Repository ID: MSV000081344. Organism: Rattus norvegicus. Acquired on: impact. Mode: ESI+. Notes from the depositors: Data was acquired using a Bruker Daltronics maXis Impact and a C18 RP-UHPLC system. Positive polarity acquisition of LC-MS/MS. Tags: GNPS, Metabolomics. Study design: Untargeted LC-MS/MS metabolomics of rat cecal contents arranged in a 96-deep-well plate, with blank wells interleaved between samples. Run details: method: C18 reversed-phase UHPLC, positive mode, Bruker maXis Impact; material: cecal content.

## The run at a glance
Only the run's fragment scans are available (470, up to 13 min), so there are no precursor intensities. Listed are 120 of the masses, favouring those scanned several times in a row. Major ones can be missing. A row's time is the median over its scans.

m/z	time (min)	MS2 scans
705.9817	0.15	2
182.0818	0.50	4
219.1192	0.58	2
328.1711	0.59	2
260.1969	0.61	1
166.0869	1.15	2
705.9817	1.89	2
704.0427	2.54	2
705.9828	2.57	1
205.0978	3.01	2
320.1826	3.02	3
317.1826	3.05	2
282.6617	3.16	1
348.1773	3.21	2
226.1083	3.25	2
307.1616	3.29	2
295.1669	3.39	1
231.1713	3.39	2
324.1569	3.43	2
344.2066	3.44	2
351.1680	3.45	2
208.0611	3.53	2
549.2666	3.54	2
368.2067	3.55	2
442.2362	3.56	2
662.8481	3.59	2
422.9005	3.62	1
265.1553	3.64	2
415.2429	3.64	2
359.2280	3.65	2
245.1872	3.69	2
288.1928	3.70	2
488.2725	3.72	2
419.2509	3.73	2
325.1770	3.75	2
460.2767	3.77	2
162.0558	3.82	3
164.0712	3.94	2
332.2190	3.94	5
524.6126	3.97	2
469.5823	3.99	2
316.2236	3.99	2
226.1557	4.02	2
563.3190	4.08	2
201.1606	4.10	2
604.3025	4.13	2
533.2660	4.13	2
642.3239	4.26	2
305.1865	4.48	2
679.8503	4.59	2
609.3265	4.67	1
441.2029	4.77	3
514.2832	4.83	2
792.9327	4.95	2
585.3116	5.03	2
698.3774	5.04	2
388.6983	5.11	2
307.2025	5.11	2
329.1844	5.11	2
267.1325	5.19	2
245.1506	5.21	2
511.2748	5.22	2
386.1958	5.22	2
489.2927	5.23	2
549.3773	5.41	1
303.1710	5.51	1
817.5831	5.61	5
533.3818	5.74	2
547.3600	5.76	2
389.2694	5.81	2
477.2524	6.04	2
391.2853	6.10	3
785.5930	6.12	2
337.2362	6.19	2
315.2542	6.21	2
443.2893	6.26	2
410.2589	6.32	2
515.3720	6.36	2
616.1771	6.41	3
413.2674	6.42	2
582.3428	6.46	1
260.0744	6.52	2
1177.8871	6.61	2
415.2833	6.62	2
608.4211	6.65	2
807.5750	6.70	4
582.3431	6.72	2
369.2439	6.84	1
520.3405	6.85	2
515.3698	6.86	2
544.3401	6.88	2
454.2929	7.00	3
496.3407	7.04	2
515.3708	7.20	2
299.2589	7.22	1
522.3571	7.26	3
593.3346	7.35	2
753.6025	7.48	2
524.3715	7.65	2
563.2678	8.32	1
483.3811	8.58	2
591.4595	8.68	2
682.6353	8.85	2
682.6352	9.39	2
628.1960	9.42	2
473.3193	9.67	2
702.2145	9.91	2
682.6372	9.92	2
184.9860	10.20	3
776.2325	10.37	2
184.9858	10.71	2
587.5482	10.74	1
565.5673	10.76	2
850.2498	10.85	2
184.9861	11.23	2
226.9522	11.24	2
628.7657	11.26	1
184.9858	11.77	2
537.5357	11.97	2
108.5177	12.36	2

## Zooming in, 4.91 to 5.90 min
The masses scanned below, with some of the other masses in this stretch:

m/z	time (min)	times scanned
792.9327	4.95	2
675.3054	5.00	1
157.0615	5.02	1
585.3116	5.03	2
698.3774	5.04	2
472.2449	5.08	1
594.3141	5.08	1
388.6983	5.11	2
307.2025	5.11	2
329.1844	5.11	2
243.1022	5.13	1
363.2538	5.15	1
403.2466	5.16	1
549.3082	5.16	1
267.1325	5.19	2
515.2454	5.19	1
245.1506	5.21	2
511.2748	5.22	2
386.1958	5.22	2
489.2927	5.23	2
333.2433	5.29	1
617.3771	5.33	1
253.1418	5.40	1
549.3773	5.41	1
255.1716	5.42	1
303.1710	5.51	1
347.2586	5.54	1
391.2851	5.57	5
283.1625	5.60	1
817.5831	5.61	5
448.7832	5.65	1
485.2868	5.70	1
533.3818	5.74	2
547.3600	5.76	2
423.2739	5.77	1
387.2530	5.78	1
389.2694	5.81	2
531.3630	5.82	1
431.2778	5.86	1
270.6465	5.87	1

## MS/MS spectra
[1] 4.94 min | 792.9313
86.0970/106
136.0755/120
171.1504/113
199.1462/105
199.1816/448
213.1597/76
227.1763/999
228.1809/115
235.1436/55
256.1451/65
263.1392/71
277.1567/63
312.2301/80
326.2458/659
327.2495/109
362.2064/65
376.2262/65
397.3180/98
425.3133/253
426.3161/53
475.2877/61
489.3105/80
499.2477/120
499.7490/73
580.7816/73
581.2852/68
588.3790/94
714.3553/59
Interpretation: Fragments with one fitting formula: 171.1504 C9H19N2O+, 86.0970 C5H12N+. No confident formula. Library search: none.

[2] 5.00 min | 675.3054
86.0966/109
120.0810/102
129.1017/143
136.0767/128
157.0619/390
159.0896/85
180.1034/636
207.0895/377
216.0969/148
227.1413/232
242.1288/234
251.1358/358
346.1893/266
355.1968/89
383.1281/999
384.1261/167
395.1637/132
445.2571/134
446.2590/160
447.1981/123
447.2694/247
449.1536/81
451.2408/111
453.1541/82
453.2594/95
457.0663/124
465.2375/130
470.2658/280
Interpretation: Fragments with one fitting formula: 136.0767 C8H10NO+, 120.0810 C8H10N+, 86.0966 C5H12N+. No confident formula. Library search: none.

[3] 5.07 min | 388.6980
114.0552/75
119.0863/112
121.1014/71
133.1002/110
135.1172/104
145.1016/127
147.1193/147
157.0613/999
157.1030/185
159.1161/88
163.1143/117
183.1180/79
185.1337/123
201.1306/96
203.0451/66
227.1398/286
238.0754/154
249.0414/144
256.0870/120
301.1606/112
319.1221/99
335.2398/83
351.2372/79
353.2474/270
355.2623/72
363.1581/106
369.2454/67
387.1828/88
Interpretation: Fragments with one fitting formula: 145.1016 C11H13+, 135.1172 C10H15+, 121.1014 C9H13+, 119.0863 C9H11+, 114.0552 C5H8NO2+. No confident formula. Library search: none.

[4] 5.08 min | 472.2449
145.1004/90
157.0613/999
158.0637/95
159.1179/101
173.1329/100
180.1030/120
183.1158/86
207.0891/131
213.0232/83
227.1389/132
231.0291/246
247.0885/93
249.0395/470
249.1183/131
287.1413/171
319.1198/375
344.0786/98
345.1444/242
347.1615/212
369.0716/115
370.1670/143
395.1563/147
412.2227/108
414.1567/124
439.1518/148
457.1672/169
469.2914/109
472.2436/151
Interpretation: C25H34N3O6+; most likely C25H33N3O6 as [M+H]+. No structure assigned. Estimated probability 0.85. Class: Tetrapyrroles and derivatives. This scan alone may not settle the call.
Annotated peaks: 157.0613 = C6H9N2O3+; 159.1179 = C12H15+; 173.1329 = C13H17+; 180.1030 = C10H14NO2+; 207.0891 = C11H13NO3+•; 227.1389 = C11H19N2O3+; 231.0291 = C12H7O5+; 247.0885 = C16H11N2O+; 249.0395 = C12H9O6+; 287.1413 = C16H19N2O3+; 319.1198 = C17H19O6+; 345.1444 = C18H21N2O5+; 347.1615 = C18H23N2O5+; 370.1670 = C21H24NO5+; 412.2227 = C23H30N3O4+ (C2H4O2 lost); 472.2436 = C25H34N3O6+ precursor

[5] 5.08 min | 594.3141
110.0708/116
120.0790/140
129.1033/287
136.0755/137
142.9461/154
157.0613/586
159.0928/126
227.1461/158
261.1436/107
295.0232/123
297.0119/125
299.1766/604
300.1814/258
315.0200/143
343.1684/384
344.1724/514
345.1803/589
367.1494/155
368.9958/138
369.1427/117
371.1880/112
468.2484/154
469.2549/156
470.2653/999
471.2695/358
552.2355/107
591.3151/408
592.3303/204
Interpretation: Fragments with one fitting formula: 129.1033 C6H13N2O+, 110.0708 C5H8N3+. No confident formula. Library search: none.

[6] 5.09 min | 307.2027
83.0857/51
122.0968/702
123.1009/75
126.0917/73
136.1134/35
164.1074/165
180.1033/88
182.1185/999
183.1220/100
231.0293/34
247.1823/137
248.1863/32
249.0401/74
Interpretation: Tentative composition C17H27N2O3+. Estimated probability 0.51.
Annotated peaks: 83.0857 = C6H11+; 122.0968 = C8H12N+; 126.0917 = C7H12NO+; 164.1074 = C10H14NO+; 180.1033 = C10H14NO2+; 182.1185 = C10H16NO2+; 247.1823 = C15H23N2O+ (C2H4O2 lost)

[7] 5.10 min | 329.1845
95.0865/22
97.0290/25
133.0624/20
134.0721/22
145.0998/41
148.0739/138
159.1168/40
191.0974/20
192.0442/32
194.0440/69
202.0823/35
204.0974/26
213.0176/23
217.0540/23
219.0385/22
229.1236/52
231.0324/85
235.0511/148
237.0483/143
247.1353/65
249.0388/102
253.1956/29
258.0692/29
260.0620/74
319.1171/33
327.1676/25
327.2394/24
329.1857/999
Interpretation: Fragments with one fitting formula: 159.1168 C12H15+, 97.0290 C5H5O2+, 95.0865 C7H11+. No confident formula. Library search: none.

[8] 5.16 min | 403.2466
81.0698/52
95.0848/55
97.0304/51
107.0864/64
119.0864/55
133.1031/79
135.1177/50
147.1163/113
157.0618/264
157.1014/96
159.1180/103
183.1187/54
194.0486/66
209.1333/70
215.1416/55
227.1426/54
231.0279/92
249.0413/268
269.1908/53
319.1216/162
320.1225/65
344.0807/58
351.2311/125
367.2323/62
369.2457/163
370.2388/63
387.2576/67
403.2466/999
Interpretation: Fragments with one fitting formula: 159.1180 C12H15+, 157.1014 C12H13+, 135.1177 C10H15+, 119.0864 C9H11+, 107.0864 C8H11+, 81.0698 C6H9+. No confident formula. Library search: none.

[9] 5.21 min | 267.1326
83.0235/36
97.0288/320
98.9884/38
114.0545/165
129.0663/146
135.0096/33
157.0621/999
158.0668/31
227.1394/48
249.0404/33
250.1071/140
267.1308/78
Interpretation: [M+Na]+ of C11H20N2O4; best candidate, uncertain: 2-(carbamoylcarbamoyl)-2-ethyl-3-methylhexanoic acid, CCCC(C)C(CC)(C(=O)O)C(=O)NC(N)=O. Estimated probability 0.61. Class: Carboxylic acids and derivatives. This ion alone may not settle the call.
Annotated peaks: 97.0288 = C5H5O2+; 114.0545 = C5H8NO2+; 129.0663 = C5H9N2O2+; 227.1394 = C11H19N2O3+ (HNaO lost); 267.1308 = C11H20N2NaO4+ precursor

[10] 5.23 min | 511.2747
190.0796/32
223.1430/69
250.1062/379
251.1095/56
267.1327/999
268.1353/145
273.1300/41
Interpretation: Elutes with scan 9, and the two masses fit one molecule, C11H20N2O4, as [M+Na]+ there and [2M+Na]+ here. So this ion is probably C22H40N4NaO8+.
Annotated peaks: 223.1430 = C10H20N2NaO2+; 250.1062 = C11H17NNaO4+; 267.1327 = C11H20N2NaO4+

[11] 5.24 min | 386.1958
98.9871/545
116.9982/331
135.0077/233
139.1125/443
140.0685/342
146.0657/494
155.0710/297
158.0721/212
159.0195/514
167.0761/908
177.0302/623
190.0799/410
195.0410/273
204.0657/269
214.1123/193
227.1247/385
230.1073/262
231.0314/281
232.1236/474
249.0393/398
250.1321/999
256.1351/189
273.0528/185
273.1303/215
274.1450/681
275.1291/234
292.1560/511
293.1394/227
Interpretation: Fragments with one fitting formula: 155.0710 C8H11O3+, 139.1125 C9H15O+. No confident formula. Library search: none.

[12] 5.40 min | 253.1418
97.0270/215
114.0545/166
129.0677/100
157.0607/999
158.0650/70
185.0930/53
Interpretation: No confident formula. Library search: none.

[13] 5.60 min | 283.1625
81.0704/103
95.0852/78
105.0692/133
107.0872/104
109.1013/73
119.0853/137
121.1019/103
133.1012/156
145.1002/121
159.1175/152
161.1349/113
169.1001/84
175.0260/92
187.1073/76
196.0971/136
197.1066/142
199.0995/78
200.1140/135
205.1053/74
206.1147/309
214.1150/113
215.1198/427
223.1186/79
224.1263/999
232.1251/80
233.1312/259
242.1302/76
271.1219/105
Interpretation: Fragments with one fitting formula: 109.1013 C8H13+, 95.0852 C7H11+, 81.0704 C6H9+. No confident formula. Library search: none.

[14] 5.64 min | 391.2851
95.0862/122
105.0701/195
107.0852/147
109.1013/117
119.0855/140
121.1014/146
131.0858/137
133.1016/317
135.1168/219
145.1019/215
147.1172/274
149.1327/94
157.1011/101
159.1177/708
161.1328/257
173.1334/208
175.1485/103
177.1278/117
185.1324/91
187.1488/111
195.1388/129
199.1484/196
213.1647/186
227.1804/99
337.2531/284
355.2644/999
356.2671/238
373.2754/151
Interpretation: Composition C24H39O4+; not identified further. Estimated probability 1.00. Class: Steroids and steroid derivatives.
Annotated peaks: 95.0862 = C7H11+; 105.0701 = C8H9+; 107.0852 = C8H11+; 109.1013 = C8H13+; 119.0855 = C9H11+; 121.1014 = C9H13+; 131.0858 = C10H11+; 133.1016 = C10H13+; 135.1168 = C10H15+; 145.1019 = C11H13+; 147.1172 = C11H15+; 149.1327 = C11H17+; 157.1011 = C12H13+; 159.1177 = C12H15+; 161.1328 = C12H17+; 173.1334 = C13H17+; 175.1485 = C13H19+; 177.1278 = C12H17O+; 185.1324 = C14H17+; 187.1488 = C14H19+; 195.1388 = C12H19O2+; 199.1484 = C15H19+; 213.1647 = C16H21+; 227.1804 = C17H23+; 337.2531 = C24H33O+ (3 H2O lost); 355.2644 = C24H35O2+ (2 H2O lost); 373.2754 = C24H37O3+ (H2O lost)

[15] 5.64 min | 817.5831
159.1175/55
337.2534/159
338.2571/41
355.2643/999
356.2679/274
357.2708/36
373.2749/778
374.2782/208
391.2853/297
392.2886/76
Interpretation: Composition C48H81O10+; not identified further. Estimated probability 1.00. Class: Steroids and steroid derivatives.
Annotated peaks: 159.1175 = C12H15+; 337.2534 = C24H33O+; 355.2643 = C24H35O2+; 373.2749 = C24H37O3+; 391.2853 = C24H39O4+

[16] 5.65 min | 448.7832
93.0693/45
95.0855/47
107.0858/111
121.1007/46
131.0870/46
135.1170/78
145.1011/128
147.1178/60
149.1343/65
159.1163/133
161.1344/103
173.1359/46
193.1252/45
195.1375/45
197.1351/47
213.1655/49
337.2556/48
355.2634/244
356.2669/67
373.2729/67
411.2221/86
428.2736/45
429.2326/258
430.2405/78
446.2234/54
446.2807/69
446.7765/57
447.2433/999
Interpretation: Fragments with one fitting formula: 147.1178 C11H15+, 145.1011 C11H13+, 135.1170 C10H15+, 107.0858 C8H11+. No confident formula. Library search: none.

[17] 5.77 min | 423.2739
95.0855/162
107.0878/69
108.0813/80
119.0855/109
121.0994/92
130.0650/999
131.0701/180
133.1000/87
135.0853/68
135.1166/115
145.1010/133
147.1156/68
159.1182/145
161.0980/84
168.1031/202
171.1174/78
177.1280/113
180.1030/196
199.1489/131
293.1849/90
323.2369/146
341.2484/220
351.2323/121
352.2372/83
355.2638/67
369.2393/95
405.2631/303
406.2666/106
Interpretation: Composition C24H39O6+; not identified further. This scan alone may not settle the call.

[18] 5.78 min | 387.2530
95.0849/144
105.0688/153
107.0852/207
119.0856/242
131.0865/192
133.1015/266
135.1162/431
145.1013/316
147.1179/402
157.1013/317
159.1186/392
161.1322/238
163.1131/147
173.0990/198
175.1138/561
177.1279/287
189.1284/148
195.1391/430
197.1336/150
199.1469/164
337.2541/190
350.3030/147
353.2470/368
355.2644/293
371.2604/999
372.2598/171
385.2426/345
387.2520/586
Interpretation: Composition C24H35O4+; not identified further. Estimated probability 0.99. Class: Steroids and steroid derivatives.
Annotated peaks: 95.0849 = C7H11+; 107.0852 = C8H11+; 119.0856 = C9H11+; 131.0865 = C10H11+; 133.1015 = C10H13+; 135.1162 = C10H15+; 145.1013 = C11H13+; 147.1179 = C11H15+; 157.1013 = C12H13+; 161.1322 = C12H17+; 163.1131 = C11H15O+; 177.1279 = C12H17O+; 189.1284 = C13H17O+; 195.1391 = C12H19O2+; 197.1336 = C15H17+; 387.2520 = C24H35O4+ precursor

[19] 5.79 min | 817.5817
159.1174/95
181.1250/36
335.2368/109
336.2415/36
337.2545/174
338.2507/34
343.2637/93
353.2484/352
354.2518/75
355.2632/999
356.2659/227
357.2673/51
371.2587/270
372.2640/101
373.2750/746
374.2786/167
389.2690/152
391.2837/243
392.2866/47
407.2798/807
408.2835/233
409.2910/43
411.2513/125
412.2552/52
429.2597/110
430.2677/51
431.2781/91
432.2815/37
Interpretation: Composition C48H81O10+; not identified further. Estimated probability 1.00.
Annotated peaks: 159.1174 = C12H15+; 335.2368 = C24H31O+; 337.2545 = C24H33O+; 343.2637 = C23H35O2+; 353.2484 = C24H33O2+; 355.2632 = C24H35O2+; 371.2587 = C24H35O3+; 373.2750 = C24H37O3+; 389.2690 = C24H37O4+; 391.2837 = C24H39O4+; 407.2798 = C24H39O5+; 409.2910 = C31H37+; 411.2513 = C26H35O4+; 429.2597 = C33H33+; 431.2781 = C26H39O5+

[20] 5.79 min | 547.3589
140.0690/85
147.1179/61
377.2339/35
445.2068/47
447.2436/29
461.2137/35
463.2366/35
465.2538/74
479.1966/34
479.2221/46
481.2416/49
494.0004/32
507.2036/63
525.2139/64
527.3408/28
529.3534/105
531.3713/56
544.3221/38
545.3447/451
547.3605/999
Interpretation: Tentative composition C30H52NaO7+. This scan alone may not settle the call.

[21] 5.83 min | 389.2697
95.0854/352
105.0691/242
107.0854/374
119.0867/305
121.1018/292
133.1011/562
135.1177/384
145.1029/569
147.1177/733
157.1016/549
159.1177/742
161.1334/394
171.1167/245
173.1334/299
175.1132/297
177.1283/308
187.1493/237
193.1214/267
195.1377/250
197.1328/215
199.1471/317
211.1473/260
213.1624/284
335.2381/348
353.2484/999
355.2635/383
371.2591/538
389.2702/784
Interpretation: Composition C24H37O4+; not identified further. Estimated probability 1.00. Class: Steroids and steroid derivatives.
Annotated peaks: 95.0854 = C7H11+; 105.0691 = C8H9+; 107.0854 = C8H11+; 119.0867 = C9H11+; 121.1018 = C9H13+; 133.1011 = C10H13+; 135.1177 = C10H15+; 147.1177 = C11H15+; 157.1016 = C12H13+; 159.1177 = C12H15+; 161.1334 = C12H17+; 171.1167 = C13H15+; 173.1334 = C13H17+; 175.1132 = C12H15O+; 177.1283 = C12H17O+; 187.1493 = C14H19+; 195.1377 = C12H19O2+; 197.1328 = C15H17+; 211.1473 = C16H19+; 335.2381 = C24H31O+ (3 H2O lost); 353.2484 = C24H33O2+ (2 H2O lost); 371.2591 = C24H35O3+ (H2O lost); 389.2702 = C24H37O4+ precursor

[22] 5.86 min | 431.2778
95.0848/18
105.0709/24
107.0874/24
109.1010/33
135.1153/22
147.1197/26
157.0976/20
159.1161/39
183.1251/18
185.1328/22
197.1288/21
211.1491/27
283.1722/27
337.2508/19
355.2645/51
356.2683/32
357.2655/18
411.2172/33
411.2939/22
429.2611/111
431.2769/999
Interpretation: Composition C24H40NaO5+; not identified further.

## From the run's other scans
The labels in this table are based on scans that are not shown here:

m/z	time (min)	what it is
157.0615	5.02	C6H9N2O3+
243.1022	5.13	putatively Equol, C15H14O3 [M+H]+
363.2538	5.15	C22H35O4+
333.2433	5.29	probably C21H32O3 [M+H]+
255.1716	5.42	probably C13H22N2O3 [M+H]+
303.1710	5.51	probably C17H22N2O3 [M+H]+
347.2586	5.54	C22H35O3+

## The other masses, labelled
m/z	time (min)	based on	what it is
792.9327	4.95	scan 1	no label
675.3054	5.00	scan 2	no label
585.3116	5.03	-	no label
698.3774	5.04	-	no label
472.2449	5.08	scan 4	probably C25H33N3O6 [M+H]+
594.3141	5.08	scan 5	no label
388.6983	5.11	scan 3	no label
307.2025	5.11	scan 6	tentatively C17H27N2O3+
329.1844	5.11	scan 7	no label
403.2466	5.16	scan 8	no label
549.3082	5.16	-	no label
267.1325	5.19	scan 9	tentatively 2-(carbamoylcarbamoyl)-2-ethyl-3-methylhexanoic acid, C11H20N2O4 [M+Na]+
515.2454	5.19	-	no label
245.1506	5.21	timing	probably [M+H]+ of the molecule that gives 267.1325 (C11H20N2O4)
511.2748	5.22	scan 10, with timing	probably [2M+Na]+ of the molecule that gives 267.1325 (C11H20N2O4)
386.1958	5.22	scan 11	no label
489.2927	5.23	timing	probably [2M+H]+ of the molecule that gives 267.1325 (C11H20N2O4)
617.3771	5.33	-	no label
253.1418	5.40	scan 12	no label
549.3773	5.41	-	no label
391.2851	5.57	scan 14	C24H39O4+
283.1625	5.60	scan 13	no label
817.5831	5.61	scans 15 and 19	C48H81O10+
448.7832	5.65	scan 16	no label
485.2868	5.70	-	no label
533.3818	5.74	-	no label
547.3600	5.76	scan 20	tentatively C30H52NaO7+
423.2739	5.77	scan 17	probably C24H39O6+
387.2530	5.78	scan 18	C24H35O4+
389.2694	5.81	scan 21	C24H37O4+
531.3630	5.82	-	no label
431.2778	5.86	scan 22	probably C24H40NaO5+
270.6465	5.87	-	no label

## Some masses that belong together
- At 5.19 min, 4 masses probably come from one molecule, tentatively 2-(carbamoylcarbamoyl)-2-ethyl-3-methylhexanoic acid (C11H20N2O4): 267.1325 [M+Na]+, 245.1506 [M+H]+, 489.2927 [2M+H]+ and 511.2748 [2M+Na]+.